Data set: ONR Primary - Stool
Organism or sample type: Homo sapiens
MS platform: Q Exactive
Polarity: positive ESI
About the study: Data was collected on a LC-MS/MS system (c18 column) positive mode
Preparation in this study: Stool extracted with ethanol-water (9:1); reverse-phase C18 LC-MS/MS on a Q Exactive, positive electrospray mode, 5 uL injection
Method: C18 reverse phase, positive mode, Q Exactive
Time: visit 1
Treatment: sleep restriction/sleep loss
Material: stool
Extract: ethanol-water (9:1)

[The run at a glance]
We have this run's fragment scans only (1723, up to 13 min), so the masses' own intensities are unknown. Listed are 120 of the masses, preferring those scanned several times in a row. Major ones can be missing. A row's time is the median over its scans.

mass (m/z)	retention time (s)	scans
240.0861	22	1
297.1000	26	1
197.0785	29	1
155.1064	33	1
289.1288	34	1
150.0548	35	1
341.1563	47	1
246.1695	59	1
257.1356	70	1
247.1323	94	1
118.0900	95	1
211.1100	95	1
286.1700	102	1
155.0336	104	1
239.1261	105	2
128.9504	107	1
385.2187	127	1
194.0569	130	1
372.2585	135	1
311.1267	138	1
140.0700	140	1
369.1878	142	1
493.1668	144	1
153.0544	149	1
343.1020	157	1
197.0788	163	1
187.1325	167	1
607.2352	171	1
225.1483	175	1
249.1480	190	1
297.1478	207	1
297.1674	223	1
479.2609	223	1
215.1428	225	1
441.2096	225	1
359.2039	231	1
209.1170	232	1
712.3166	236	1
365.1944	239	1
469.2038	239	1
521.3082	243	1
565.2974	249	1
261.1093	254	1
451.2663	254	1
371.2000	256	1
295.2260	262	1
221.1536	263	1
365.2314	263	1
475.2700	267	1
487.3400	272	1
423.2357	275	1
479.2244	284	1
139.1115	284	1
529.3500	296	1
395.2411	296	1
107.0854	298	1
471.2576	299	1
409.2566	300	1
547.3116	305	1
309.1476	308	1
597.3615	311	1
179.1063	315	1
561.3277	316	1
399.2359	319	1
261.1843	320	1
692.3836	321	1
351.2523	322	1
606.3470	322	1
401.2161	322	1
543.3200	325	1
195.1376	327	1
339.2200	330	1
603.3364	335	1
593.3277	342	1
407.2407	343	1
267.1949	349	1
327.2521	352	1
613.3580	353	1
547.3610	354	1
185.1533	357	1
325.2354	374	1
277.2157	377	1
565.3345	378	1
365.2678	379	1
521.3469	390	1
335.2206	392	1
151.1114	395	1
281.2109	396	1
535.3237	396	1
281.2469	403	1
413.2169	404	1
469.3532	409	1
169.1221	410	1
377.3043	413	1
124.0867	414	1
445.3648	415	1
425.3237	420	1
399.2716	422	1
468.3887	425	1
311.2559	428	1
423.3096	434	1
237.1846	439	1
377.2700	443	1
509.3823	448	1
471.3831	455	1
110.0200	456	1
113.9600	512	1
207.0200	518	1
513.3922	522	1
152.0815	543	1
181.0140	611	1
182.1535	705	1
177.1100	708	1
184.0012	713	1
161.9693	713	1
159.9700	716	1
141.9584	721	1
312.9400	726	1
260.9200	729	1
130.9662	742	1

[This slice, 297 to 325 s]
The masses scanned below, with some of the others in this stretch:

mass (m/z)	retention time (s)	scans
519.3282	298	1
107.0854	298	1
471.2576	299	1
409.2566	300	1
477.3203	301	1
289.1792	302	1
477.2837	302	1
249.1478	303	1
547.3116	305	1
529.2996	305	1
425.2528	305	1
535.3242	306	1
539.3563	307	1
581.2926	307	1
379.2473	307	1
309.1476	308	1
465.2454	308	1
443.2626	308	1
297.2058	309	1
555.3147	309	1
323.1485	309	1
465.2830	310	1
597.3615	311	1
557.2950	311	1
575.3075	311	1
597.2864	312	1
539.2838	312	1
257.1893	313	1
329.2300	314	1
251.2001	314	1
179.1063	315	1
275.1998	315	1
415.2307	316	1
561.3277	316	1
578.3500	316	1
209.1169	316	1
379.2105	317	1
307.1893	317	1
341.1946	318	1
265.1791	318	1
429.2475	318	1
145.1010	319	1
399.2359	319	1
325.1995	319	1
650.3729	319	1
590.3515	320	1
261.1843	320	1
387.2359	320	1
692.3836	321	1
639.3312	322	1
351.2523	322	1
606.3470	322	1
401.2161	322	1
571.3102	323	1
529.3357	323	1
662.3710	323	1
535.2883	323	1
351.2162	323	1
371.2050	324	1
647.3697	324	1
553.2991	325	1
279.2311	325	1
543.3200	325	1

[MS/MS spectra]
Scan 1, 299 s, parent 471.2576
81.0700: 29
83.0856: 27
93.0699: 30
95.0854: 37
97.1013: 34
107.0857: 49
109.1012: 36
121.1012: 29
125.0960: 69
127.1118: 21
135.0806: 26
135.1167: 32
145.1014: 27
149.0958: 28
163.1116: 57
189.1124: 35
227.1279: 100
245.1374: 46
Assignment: Ion formula probably C24H39O9+. Estimated probability 0.89.
Peak assignments:
81.0700 = C6H9+
83.0856 = C6H11+
93.0699 = C7H9+
95.0854 = C7H11+
97.1013 = C7H13+
107.0857 = C8H11+
109.1012 = C8H13+
127.1118 = C8H15O+
135.1167 = C10H15+
145.1014 = C11H13+
149.0958 = C10H13O+
163.1116 = C11H15O+
189.1124 = C9H17O4+
227.1279 = C12H19O4+
245.1374 = C12H21O5+

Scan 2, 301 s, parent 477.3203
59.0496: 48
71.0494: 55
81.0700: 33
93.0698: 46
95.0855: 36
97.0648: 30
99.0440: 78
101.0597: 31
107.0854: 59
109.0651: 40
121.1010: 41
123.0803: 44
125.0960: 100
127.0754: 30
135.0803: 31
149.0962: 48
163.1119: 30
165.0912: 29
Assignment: Ion formula C28H45O6+; adduct and structure open. Estimated probability 0.95.
Peak assignments:
59.0496 = C3H7O+
71.0494 = C4H7O+
81.0700 = C6H9+
93.0698 = C7H9+
95.0855 = C7H11+
97.0648 = C6H9O+
99.0440 = C5H7O2+
101.0597 = C5H9O2+
107.0854 = C8H11+
109.0651 = C7H9O+
127.0754 = C7H11O2+
149.0962 = C10H13O+
163.1119 = C11H15O+
165.0912 = C10H13O2+

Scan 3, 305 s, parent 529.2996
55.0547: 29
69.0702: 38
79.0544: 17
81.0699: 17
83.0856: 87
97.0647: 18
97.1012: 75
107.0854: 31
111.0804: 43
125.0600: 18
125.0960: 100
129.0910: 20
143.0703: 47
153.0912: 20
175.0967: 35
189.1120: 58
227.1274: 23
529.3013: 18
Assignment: Ion formula probably C27H45O10+. Another ion of the same compound would help confirm this. Estimated probability 0.83.
Peak assignments:
55.0547 = C4H7+
69.0702 = C5H9+
79.0544 = C6H7+
81.0699 = C6H9+
83.0856 = C6H11+
97.0647 = C6H9O+
97.1012 = C7H13+
107.0854 = C8H11+
111.0804 = C7H11O+
125.0600 = C7H9O2+
129.0910 = C7H13O2+
143.0703 = C7H11O3+
153.0912 = C9H13O2+
175.0967 = C8H15O4+
189.1120 = C9H17O4+
227.1274 = C12H19O4+
529.3013 = C27H45O10+ precursor

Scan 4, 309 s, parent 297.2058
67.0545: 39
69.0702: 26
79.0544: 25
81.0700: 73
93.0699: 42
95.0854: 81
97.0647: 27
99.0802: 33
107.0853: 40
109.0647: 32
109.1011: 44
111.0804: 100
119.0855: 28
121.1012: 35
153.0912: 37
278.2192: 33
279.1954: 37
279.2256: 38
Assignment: Ion C17H29O4+, likely [M+H]+ of C17H28O4; structure open. Estimated probability 0.75.
Peak assignments:
67.0545 = C5H7+
69.0702 = C5H9+
79.0544 = C6H7+
81.0700 = C6H9+
93.0699 = C7H9+
95.0854 = C7H11+
97.0647 = C6H9O+
99.0802 = C6H11O+ (C11H18O3 lost)
107.0853 = C8H11+ (C9H18O4 lost)
109.0647 = C7H9O+ (C10H20O3 lost)
109.1011 = C8H13+ (C9H16O4 lost)
111.0804 = C7H11O+ (C10H18O3 lost)
119.0855 = C9H11+ (C8H18O4 lost)
153.0912 = C9H13O2+ (C8H16O2 lost)
279.1954 = C17H27O3+ (H2O lost)

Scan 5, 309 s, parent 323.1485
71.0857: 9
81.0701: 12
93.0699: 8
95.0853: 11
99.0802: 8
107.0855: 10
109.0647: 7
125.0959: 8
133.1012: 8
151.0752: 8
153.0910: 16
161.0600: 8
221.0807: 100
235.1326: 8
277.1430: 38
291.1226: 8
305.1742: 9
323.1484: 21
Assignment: Ion C17H23O6+, likely [M+H]+ of C17H22O6; structure open. Estimated probability 0.74.
Peak assignments:
71.0857 = C5H11+
81.0701 = C6H9+
93.0699 = C7H9+
95.0853 = C7H11+
99.0802 = C6H11O+
107.0855 = C8H11+
109.0647 = C7H9O+
133.1012 = C10H13+ (C7H10O6 lost)
151.0752 = C9H11O2+ (C8H12O4 lost)
153.0910 = C9H13O2+ (C8H10O4 lost)
161.0600 = C10H9O2+ (C7H14O4 lost)
221.0807 = C12H13O4+ (C5H10O2 lost)
235.1326 = C14H19O3+ (C3H4O3 lost)
277.1430 = C16H21O4+ (CH2O2 lost)
291.1226 = C16H19O5+ (CH4O lost)
323.1484 = C17H23O6+ precursor

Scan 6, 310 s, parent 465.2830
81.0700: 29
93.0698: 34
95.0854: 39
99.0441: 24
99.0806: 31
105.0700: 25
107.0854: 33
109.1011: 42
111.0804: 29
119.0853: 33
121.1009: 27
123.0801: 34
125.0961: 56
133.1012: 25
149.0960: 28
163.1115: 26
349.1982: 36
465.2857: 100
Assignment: Formula only (level 4): C26H40O7, [M+H]+.
Peak assignments:
81.0700 = C6H9+
93.0698 = C7H9+
95.0854 = C7H11+
99.0441 = C5H7O2+
99.0806 = C6H11O+
105.0700 = C8H9+
107.0854 = C8H11+
109.1011 = C8H13+
111.0804 = C7H11O+
119.0853 = C9H11+
133.1012 = C10H13+
149.0960 = C10H13O+
163.1115 = C11H15O+
465.2857 = C26H41O7+ precursor

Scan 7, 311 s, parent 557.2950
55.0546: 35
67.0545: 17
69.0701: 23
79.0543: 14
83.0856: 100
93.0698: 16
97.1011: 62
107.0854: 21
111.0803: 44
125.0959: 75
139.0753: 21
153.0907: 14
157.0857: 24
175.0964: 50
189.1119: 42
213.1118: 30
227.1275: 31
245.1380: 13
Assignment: Ion formula C28H45O11+; adduct and structure open. Estimated probability 0.95.
Peak assignments:
55.0546 = C4H7+
67.0545 = C5H7+
69.0701 = C5H9+
79.0543 = C6H7+
83.0856 = C6H11+
93.0698 = C7H9+
97.1011 = C7H13+
107.0854 = C8H11+
111.0803 = C7H11O+
139.0753 = C8H11O2+
153.0907 = C9H13O2+
157.0857 = C8H13O3+
175.0964 = C8H15O4+
189.1119 = C9H17O4+
213.1118 = C11H17O4+
227.1275 = C12H19O4+
245.1380 = C12H21O5+

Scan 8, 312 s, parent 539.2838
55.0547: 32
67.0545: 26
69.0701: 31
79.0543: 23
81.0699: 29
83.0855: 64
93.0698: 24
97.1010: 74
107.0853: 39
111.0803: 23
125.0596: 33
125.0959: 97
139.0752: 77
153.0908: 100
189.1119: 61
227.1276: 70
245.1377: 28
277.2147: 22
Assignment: Ion formula C28H43O10+; adduct and structure open. Estimated probability 0.93.
Peak assignments:
55.0547 = C4H7+
67.0545 = C5H7+
69.0701 = C5H9+
79.0543 = C6H7+
81.0699 = C6H9+
83.0855 = C6H11+
93.0698 = C7H9+
97.1010 = C7H13+
107.0853 = C8H11+
111.0803 = C7H11O+
125.0596 = C7H9O2+
139.0752 = C8H11O2+
153.0908 = C9H13O2+
189.1119 = C9H17O4+
227.1276 = C12H19O4+
245.1377 = C12H21O5+

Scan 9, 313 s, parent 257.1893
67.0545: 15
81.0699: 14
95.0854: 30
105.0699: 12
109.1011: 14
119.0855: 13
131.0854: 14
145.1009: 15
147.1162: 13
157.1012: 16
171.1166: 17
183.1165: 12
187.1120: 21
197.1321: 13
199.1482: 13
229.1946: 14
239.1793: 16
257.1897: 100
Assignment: Ion formula C18H25O+; adduct and structure open. Estimated probability 1.00.
Peak assignments:
67.0545 = C5H7+ (C13H18O lost)
81.0699 = C6H9+ (C12H16O lost)
95.0854 = C7H11+ (C11H14O lost)
105.0699 = C8H9+ (C10H16O lost)
109.1011 = C8H13+ (C10H12O lost)
119.0855 = C9H11+ (C9H14O lost)
131.0854 = C10H11+ (C8H14O lost)
145.1009 = C11H13+ (C7H12O lost)
147.1162 = C11H15+ (C7H10O lost)
157.1012 = C12H13+ (C6H12O lost)
171.1166 = C13H15+ (C5H10O lost)
183.1165 = C14H15+ (C4H10O lost)
187.1120 = C13H15O+ (C5H10 lost)
197.1321 = C15H17+ (C3H8O lost)
199.1482 = C15H19+ (C3H6O lost)
229.1946 = C17H25+ (CO lost)
239.1793 = C18H23+ (H2O lost)
257.1897 = C18H25O+ precursor

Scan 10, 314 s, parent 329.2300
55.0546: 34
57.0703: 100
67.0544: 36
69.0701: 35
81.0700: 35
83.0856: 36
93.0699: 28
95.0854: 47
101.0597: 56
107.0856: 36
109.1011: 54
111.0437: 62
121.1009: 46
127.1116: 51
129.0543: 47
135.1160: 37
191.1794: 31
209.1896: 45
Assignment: Ion formula C18H33O5+; adduct and structure open. Estimated probability 0.98.
Peak assignments:
55.0546 = C4H7+
57.0703 = C4H9+
67.0544 = C5H7+
69.0701 = C5H9+
81.0700 = C6H9+
83.0856 = C6H11+
93.0699 = C7H9+
95.0854 = C7H11+
101.0597 = C5H9O2+
107.0856 = C8H11+
109.1011 = C8H13+
111.0437 = C6H7O2+
127.1116 = C8H15O+
129.0543 = C6H9O3+
135.1160 = C10H15+ (C8H18O5 lost)
191.1794 = C14H23+ (C4H10O5 lost)
209.1896 = C14H25O+ (C4H8O4 lost)

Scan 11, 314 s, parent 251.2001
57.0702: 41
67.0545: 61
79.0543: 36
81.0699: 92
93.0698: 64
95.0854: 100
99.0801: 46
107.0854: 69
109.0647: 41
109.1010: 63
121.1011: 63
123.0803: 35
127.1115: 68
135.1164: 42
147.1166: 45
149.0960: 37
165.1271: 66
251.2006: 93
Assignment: Ion formula C16H27O2+; adduct and structure open. Estimated probability 1.00.
Peak assignments:
57.0702 = C4H9+ (C12H18O2 lost)
67.0545 = C5H7+ (C11H20O2 lost)
79.0543 = C6H7+ (C10H20O2 lost)
81.0699 = C6H9+ (C10H18O2 lost)
93.0698 = C7H9+ (C9H18O2 lost)
95.0854 = C7H11+ (C9H16O2 lost)
99.0801 = C6H11O+ (C10H16O lost)
107.0854 = C8H11+ (C8H16O2 lost)
109.0647 = C7H9O+ (C9H18O lost)
109.1010 = C8H13+ (C8H14O2 lost)
127.1115 = C8H15O+ (C8H12O lost)
135.1164 = C10H15+ (C6H12O2 lost)
147.1166 = C11H15+ (C5H12O2 lost)
149.0960 = C10H13O+ (C6H14O lost)
165.1271 = C11H17O+ (C5H10O lost)
251.2006 = C16H27O2+ precursor

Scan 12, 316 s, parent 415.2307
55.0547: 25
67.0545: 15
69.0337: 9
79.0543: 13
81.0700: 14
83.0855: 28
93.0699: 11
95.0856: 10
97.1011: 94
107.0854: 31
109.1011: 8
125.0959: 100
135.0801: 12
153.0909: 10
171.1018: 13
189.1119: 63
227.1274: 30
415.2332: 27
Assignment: Ion formula C21H35O8+; adduct and structure open. Estimated probability 0.94.
Peak assignments:
55.0547 = C4H7+
67.0545 = C5H7+
69.0337 = C4H5O+
79.0543 = C6H7+
81.0700 = C6H9+
83.0855 = C6H11+
93.0699 = C7H9+
95.0856 = C7H11+
97.1011 = C7H13+
107.0854 = C8H11+
109.1011 = C8H13+
153.0909 = C9H13O2+
171.1018 = C9H15O3+
189.1119 = C9H17O4+
227.1274 = C12H19O4+ (C9H16O4 lost)
415.2332 = C21H35O8+ precursor

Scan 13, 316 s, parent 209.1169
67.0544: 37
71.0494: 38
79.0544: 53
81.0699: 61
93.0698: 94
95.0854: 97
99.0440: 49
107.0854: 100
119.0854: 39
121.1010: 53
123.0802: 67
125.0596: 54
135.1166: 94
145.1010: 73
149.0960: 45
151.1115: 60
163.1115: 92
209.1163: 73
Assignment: Ion formula C12H17O3+; adduct and structure open. Estimated probability 1.00.
Peak assignments:
67.0544 = C5H7+ (C7H10O3 lost)
71.0494 = C4H7O+ (C8H10O2 lost)
79.0544 = C6H7+ (C6H10O3 lost)
81.0699 = C6H9+ (C6H8O3 lost)
93.0698 = C7H9+ (C5H8O3 lost)
95.0854 = C7H11+ (C5H6O3 lost)
99.0440 = C5H7O2+ (C7H10O lost)
107.0854 = C8H11+ (C4H6O3 lost)
119.0854 = C9H11+ (C3H6O3 lost)
125.0596 = C7H9O2+ (C5H8O lost)
135.1166 = C10H15+ (C2H2O3 lost)
145.1010 = C11H13+ (CH2O2 + H2O lost)
149.0960 = C10H13O+ (C2H4O2 lost)
151.1115 = C10H15O+ (C2H2O2 lost)
163.1115 = C11H15O+ (CH2O2 lost)
209.1163 = C12H17O3+ precursor

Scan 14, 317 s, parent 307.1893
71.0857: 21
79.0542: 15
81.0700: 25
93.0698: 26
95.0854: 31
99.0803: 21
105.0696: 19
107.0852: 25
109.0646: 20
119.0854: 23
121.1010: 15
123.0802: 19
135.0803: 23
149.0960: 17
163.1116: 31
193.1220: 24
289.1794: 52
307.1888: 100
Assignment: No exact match. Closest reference: FA 18:3;O2 ([M+H-H2O]+ 293.2111), shifted by +13.9793 (+O -H2). Ion formula C18H27O4+. The formula is firmer than the structure.
Peak assignments:
79.0542 = C6H7+
81.0700 = C6H9+
93.0698 = C7H9+
95.0854 = C7H11+
105.0696 = C8H9+
107.0852 = C8H11+
109.0646 = C7H9O+ (C11H18O3 lost)
119.0854 = C9H11+ (C9H16O4 lost)
149.0960 = C10H13O+ (C8H14O3 lost)
163.1116 = C11H15O+ (C7H12O3 lost)
289.1794 = C18H25O3+ (H2O lost)
307.1888 = C18H27O4+ precursor

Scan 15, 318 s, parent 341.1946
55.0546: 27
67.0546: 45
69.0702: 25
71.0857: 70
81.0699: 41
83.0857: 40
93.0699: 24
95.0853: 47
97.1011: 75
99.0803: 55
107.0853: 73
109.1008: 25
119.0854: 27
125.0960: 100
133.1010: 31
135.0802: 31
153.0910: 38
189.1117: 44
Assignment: Ion formula C18H29O6+; adduct and structure open. Estimated probability 0.94.
Peak assignments:
55.0546 = C4H7+
67.0546 = C5H7+
69.0702 = C5H9+
71.0857 = C5H11+
81.0699 = C6H9+
83.0857 = C6H11+
93.0699 = C7H9+
95.0853 = C7H11+
97.1011 = C7H13+
99.0803 = C6H11O+
107.0853 = C8H11+
109.1008 = C8H13+
119.0854 = C9H11+
133.1010 = C10H13+
153.0910 = C9H13O2+ (C9H16O4 lost)
189.1117 = C9H17O4+ (C9H12O2 lost)

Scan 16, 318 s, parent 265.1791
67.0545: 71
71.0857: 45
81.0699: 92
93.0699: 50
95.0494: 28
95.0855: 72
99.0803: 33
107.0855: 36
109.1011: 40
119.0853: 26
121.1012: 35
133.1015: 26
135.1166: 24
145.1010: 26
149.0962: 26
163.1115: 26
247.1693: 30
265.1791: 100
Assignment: Ion formula C16H25O3+; adduct and structure open. Estimated probability 1.00.
Peak assignments:
67.0545 = C5H7+ (C11H18O3 lost)
71.0857 = C5H11+ (C11H14O3 lost)
81.0699 = C6H9+ (C10H16O3 lost)
93.0699 = C7H9+ (C9H16O3 lost)
95.0494 = C6H7O+ (C10H18O2 lost)
95.0855 = C7H11+ (C9H14O3 lost)
99.0803 = C6H11O+ (C10H14O2 lost)
107.0855 = C8H11+ (C8H14O3 lost)
109.1011 = C8H13+ (C8H12O3 lost)
119.0853 = C9H11+ (C7H14O3 lost)
133.1015 = C10H13+ (C6H12O3 lost)
135.1166 = C10H15+ (C6H10O3 lost)
145.1010 = C11H13+ (C5H12O3 lost)
149.0962 = C10H13O+ (C6H12O2 lost)
163.1115 = C11H15O+ (C5H10O2 lost)
247.1693 = C16H23O2+ (H2O lost)
265.1791 = C16H25O3+ precursor

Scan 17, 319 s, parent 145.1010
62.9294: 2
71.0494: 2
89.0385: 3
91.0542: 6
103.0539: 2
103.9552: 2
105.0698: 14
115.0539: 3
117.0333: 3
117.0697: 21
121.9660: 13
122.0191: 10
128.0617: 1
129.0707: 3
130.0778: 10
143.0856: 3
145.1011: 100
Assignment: Ion formula C11H13+; adduct and structure open. Estimated probability 1.00.
Peak assignments:
89.0385 = C7H5+ (C4H8 lost)
91.0542 = C7H7+ (C4H6 lost)
103.0539 = C8H7+ (C3H6 lost)
105.0698 = C8H9+ (C3H4 lost)
115.0539 = C9H7+ (C2H6 lost)
117.0697 = C9H9+ (C2H4 lost)
129.0707 = C10H9+ (CH4 lost)
130.0778 = C10H10+•
145.1011 = C11H13+ precursor

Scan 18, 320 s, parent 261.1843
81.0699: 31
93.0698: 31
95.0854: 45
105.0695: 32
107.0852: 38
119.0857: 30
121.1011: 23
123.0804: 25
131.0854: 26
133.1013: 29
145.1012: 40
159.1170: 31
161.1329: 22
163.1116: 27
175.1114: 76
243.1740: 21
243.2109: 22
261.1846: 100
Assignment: Ion formula C17H25O2+; adduct and structure open. Estimated probability 1.00.
Peak assignments:
81.0699 = C6H9+ (C11H16O2 lost)
93.0698 = C7H9+ (C10H16O2 lost)
95.0854 = C7H11+ (C10H14O2 lost)
105.0695 = C8H9+ (C9H16O2 lost)
107.0852 = C8H11+ (C9H14O2 lost)
119.0857 = C9H11+ (C8H14O2 lost)
131.0854 = C10H11+ (C7H14O2 lost)
133.1013 = C10H13+ (C7H12O2 lost)
145.1012 = C11H13+ (C6H12O2 lost)
159.1170 = C12H15+ (C5H10O2 lost)
161.1329 = C12H17+ (C5H8O2 lost)
163.1116 = C11H15O+ (C6H10O lost)
175.1114 = C12H15O+ (C5H10O lost)
243.1740 = C17H23O+ (H2O lost)
261.1846 = C17H25O2+ precursor

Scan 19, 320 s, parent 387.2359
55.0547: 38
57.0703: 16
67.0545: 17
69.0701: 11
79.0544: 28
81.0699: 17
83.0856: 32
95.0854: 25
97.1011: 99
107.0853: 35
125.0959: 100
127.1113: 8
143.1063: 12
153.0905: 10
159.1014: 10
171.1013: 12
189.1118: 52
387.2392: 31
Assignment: Ion formula C20H35O7+; adduct and structure open. Estimated probability 1.00.
Peak assignments:
55.0547 = C4H7+
57.0703 = C4H9+
67.0545 = C5H7+
69.0701 = C5H9+
79.0544 = C6H7+
81.0699 = C6H9+
83.0856 = C6H11+
95.0854 = C7H11+
97.1011 = C7H13+
107.0853 = C8H11+
127.1113 = C8H15O+
143.1063 = C8H15O2+
153.0905 = C9H13O2+
159.1014 = C8H15O3+
171.1013 = C9H15O3+
189.1118 = C9H17O4+ (C11H18O3 lost)
387.2392 = C20H35O7+ precursor

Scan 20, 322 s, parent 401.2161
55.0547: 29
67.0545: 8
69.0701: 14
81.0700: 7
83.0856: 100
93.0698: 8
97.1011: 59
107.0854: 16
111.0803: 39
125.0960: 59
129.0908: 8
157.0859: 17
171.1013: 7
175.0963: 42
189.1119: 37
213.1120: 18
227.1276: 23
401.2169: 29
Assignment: Ion formula probably C20H33O8+. Estimated probability 0.70.
Peak assignments:
55.0547 = C4H7+
67.0545 = C5H7+
69.0701 = C5H9+
81.0700 = C6H9+
83.0856 = C6H11+
93.0698 = C7H9+
97.1011 = C7H13+
107.0854 = C8H11+
111.0803 = C7H11O+
129.0908 = C7H13O2+
157.0859 = C8H13O3+
171.1013 = C9H15O3+
175.0963 = C8H15O4+
189.1119 = C9H17O4+
213.1120 = C11H17O4+ (C9H16O4 lost)
227.1276 = C12H19O4+ (C8H14O4 lost)
401.2169 = C20H33O8+ precursor

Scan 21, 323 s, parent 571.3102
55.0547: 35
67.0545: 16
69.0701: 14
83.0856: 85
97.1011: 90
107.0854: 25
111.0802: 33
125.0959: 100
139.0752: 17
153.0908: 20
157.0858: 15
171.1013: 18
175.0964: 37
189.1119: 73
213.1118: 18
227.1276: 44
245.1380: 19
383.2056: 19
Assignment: Ion formula probably C29H47O11+. Estimated probability 0.78.
Peak assignments:
55.0547 = C4H7+
67.0545 = C5H7+
69.0701 = C5H9+
83.0856 = C6H11+
97.1011 = C7H13+
107.0854 = C8H11+
111.0802 = C7H11O+
139.0752 = C8H11O2+
153.0908 = C9H13O2+
157.0858 = C8H13O3+
171.1013 = C9H15O3+
175.0964 = C8H15O4+
189.1119 = C9H17O4+
213.1118 = C11H17O4+
227.1276 = C12H19O4+
245.1380 = C12H21O5+
383.2056 = C20H31O7+ (C9H16O4 lost)

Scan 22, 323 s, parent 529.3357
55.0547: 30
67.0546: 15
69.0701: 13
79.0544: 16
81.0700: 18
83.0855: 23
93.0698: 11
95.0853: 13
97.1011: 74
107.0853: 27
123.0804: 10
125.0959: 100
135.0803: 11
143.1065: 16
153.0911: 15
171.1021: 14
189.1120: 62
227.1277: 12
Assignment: Ion formula probably C28H49O9+. Another ion of the same compound would help confirm this. Estimated probability 0.66.
Peak assignments:
55.0547 = C4H7+
67.0546 = C5H7+
69.0701 = C5H9+
79.0544 = C6H7+
81.0700 = C6H9+
83.0855 = C6H11+
93.0698 = C7H9+
95.0853 = C7H11+
97.1011 = C7H13+
107.0853 = C8H11+
143.1065 = C8H15O2+
153.0911 = C9H13O2+
171.1021 = C9H15O3+
189.1120 = C9H17O4+
227.1277 = C12H19O4+

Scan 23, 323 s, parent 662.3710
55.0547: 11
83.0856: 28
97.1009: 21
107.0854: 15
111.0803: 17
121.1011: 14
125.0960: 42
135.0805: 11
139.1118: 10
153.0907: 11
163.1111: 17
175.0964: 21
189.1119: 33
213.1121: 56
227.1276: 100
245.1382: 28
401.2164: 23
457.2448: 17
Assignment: Ion formula probably C32H56NO13+. Estimated probability 0.78.
Peak assignments:
55.0547 = C4H7+
83.0856 = C6H11+
97.1009 = C7H13+
107.0854 = C8H11+
111.0803 = C7H11O+
139.1118 = C9H15O+
153.0907 = C9H13O2+
163.1111 = C11H15O+
175.0964 = C8H15O4+
189.1119 = C9H17O4+
213.1121 = C11H17O4+
227.1276 = C12H19O4+
245.1382 = C12H21O5+
401.2164 = C20H33O8+

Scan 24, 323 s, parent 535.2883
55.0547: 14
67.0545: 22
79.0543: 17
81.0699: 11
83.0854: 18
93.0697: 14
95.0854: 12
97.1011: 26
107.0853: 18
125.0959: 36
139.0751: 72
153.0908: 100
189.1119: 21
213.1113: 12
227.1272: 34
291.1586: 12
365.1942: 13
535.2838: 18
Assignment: Ranked ion formulas (unconfirmed): C29H43O9+ 0.74. If C29H43O9+: assigned ions: 291.1586 C17H23O4+, 227.1272 C12H19O4+, 213.1113 C11H17O4+, 189.1119 C9H17O4+, 153.0908 C9H13O2+, 139.0751 C8H11O2+, 107.0853 C8H11+, 97.1011 C7H13+, 95.0854 C7H11+, 93.0697 C7H9+, 83.0854 C6H11+, 81.0699 C6H9+, 79.0543 C6H7+, 67.0545 C5H7+, 55.0547 C4H7+.

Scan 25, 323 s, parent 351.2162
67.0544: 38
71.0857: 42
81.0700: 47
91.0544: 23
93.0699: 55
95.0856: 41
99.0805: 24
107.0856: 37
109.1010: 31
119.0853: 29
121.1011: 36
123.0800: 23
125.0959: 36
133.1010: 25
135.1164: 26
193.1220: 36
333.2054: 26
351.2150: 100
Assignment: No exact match. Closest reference: FA 18:3;O2 ([M+H-H2O]+ 293.2111), shifted by +58.0055 (+C2H2O2). Ion formula C20H31O5+. The link is tentative.
Peak assignments:
67.0544 = C5H7+
81.0700 = C6H9+
91.0544 = C7H7+
93.0699 = C7H9+
95.0856 = C7H11+
107.0856 = C8H11+
109.1010 = C8H13+
119.0853 = C9H11+
133.1010 = C10H13+
135.1164 = C10H15+
193.1220 = C12H17O2+ (C8H14O3 lost)
333.2054 = C20H29O4+ (H2O lost)
351.2150 = C20H31O5+ precursor

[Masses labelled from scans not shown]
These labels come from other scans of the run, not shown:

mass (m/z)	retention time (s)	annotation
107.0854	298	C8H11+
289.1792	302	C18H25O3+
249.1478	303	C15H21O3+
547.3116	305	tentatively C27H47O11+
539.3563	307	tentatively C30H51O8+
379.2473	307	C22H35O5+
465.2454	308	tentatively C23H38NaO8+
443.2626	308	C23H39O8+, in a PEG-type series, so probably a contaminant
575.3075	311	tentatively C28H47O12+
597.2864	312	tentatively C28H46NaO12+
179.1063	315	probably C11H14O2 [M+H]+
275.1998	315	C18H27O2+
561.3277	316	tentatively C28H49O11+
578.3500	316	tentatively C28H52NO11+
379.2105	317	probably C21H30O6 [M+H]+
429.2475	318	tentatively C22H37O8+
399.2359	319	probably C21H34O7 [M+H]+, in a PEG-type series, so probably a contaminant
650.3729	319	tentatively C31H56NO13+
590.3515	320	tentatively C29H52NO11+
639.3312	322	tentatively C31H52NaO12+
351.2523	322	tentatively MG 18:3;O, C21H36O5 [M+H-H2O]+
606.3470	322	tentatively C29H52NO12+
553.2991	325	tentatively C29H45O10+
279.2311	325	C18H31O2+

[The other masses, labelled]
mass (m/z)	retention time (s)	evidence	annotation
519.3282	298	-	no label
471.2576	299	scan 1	tentatively C24H39O9+
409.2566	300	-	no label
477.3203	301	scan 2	C28H45O6+
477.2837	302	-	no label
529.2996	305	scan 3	tentatively C27H45O10+
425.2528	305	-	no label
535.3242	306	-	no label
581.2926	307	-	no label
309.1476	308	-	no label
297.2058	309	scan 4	probably C17H28O4 [M+H]+
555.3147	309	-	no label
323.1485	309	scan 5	probably C17H22O6 [M+H]+
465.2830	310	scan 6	probably C26H40O7 [M+H]+
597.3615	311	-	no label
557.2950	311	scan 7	C28H45O11+
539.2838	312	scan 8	C28H43O10+
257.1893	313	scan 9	C18H25O+
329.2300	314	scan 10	C18H33O5+
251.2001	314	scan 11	C16H27O2+
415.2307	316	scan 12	C21H35O8+
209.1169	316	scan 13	C12H17O3+
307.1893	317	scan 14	C18H27O4+
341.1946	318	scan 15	C18H29O6+
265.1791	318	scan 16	C16H25O3+
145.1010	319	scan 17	C11H13+
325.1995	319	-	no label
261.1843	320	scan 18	C17H25O2+
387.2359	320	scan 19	C20H35O7+
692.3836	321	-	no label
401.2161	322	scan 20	tentatively C20H33O8+
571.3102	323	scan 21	tentatively C29H47O11+
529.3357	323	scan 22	tentatively C28H49O9+
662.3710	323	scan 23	tentatively C32H56NO13+
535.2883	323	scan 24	no label
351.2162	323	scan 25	C20H31O5+
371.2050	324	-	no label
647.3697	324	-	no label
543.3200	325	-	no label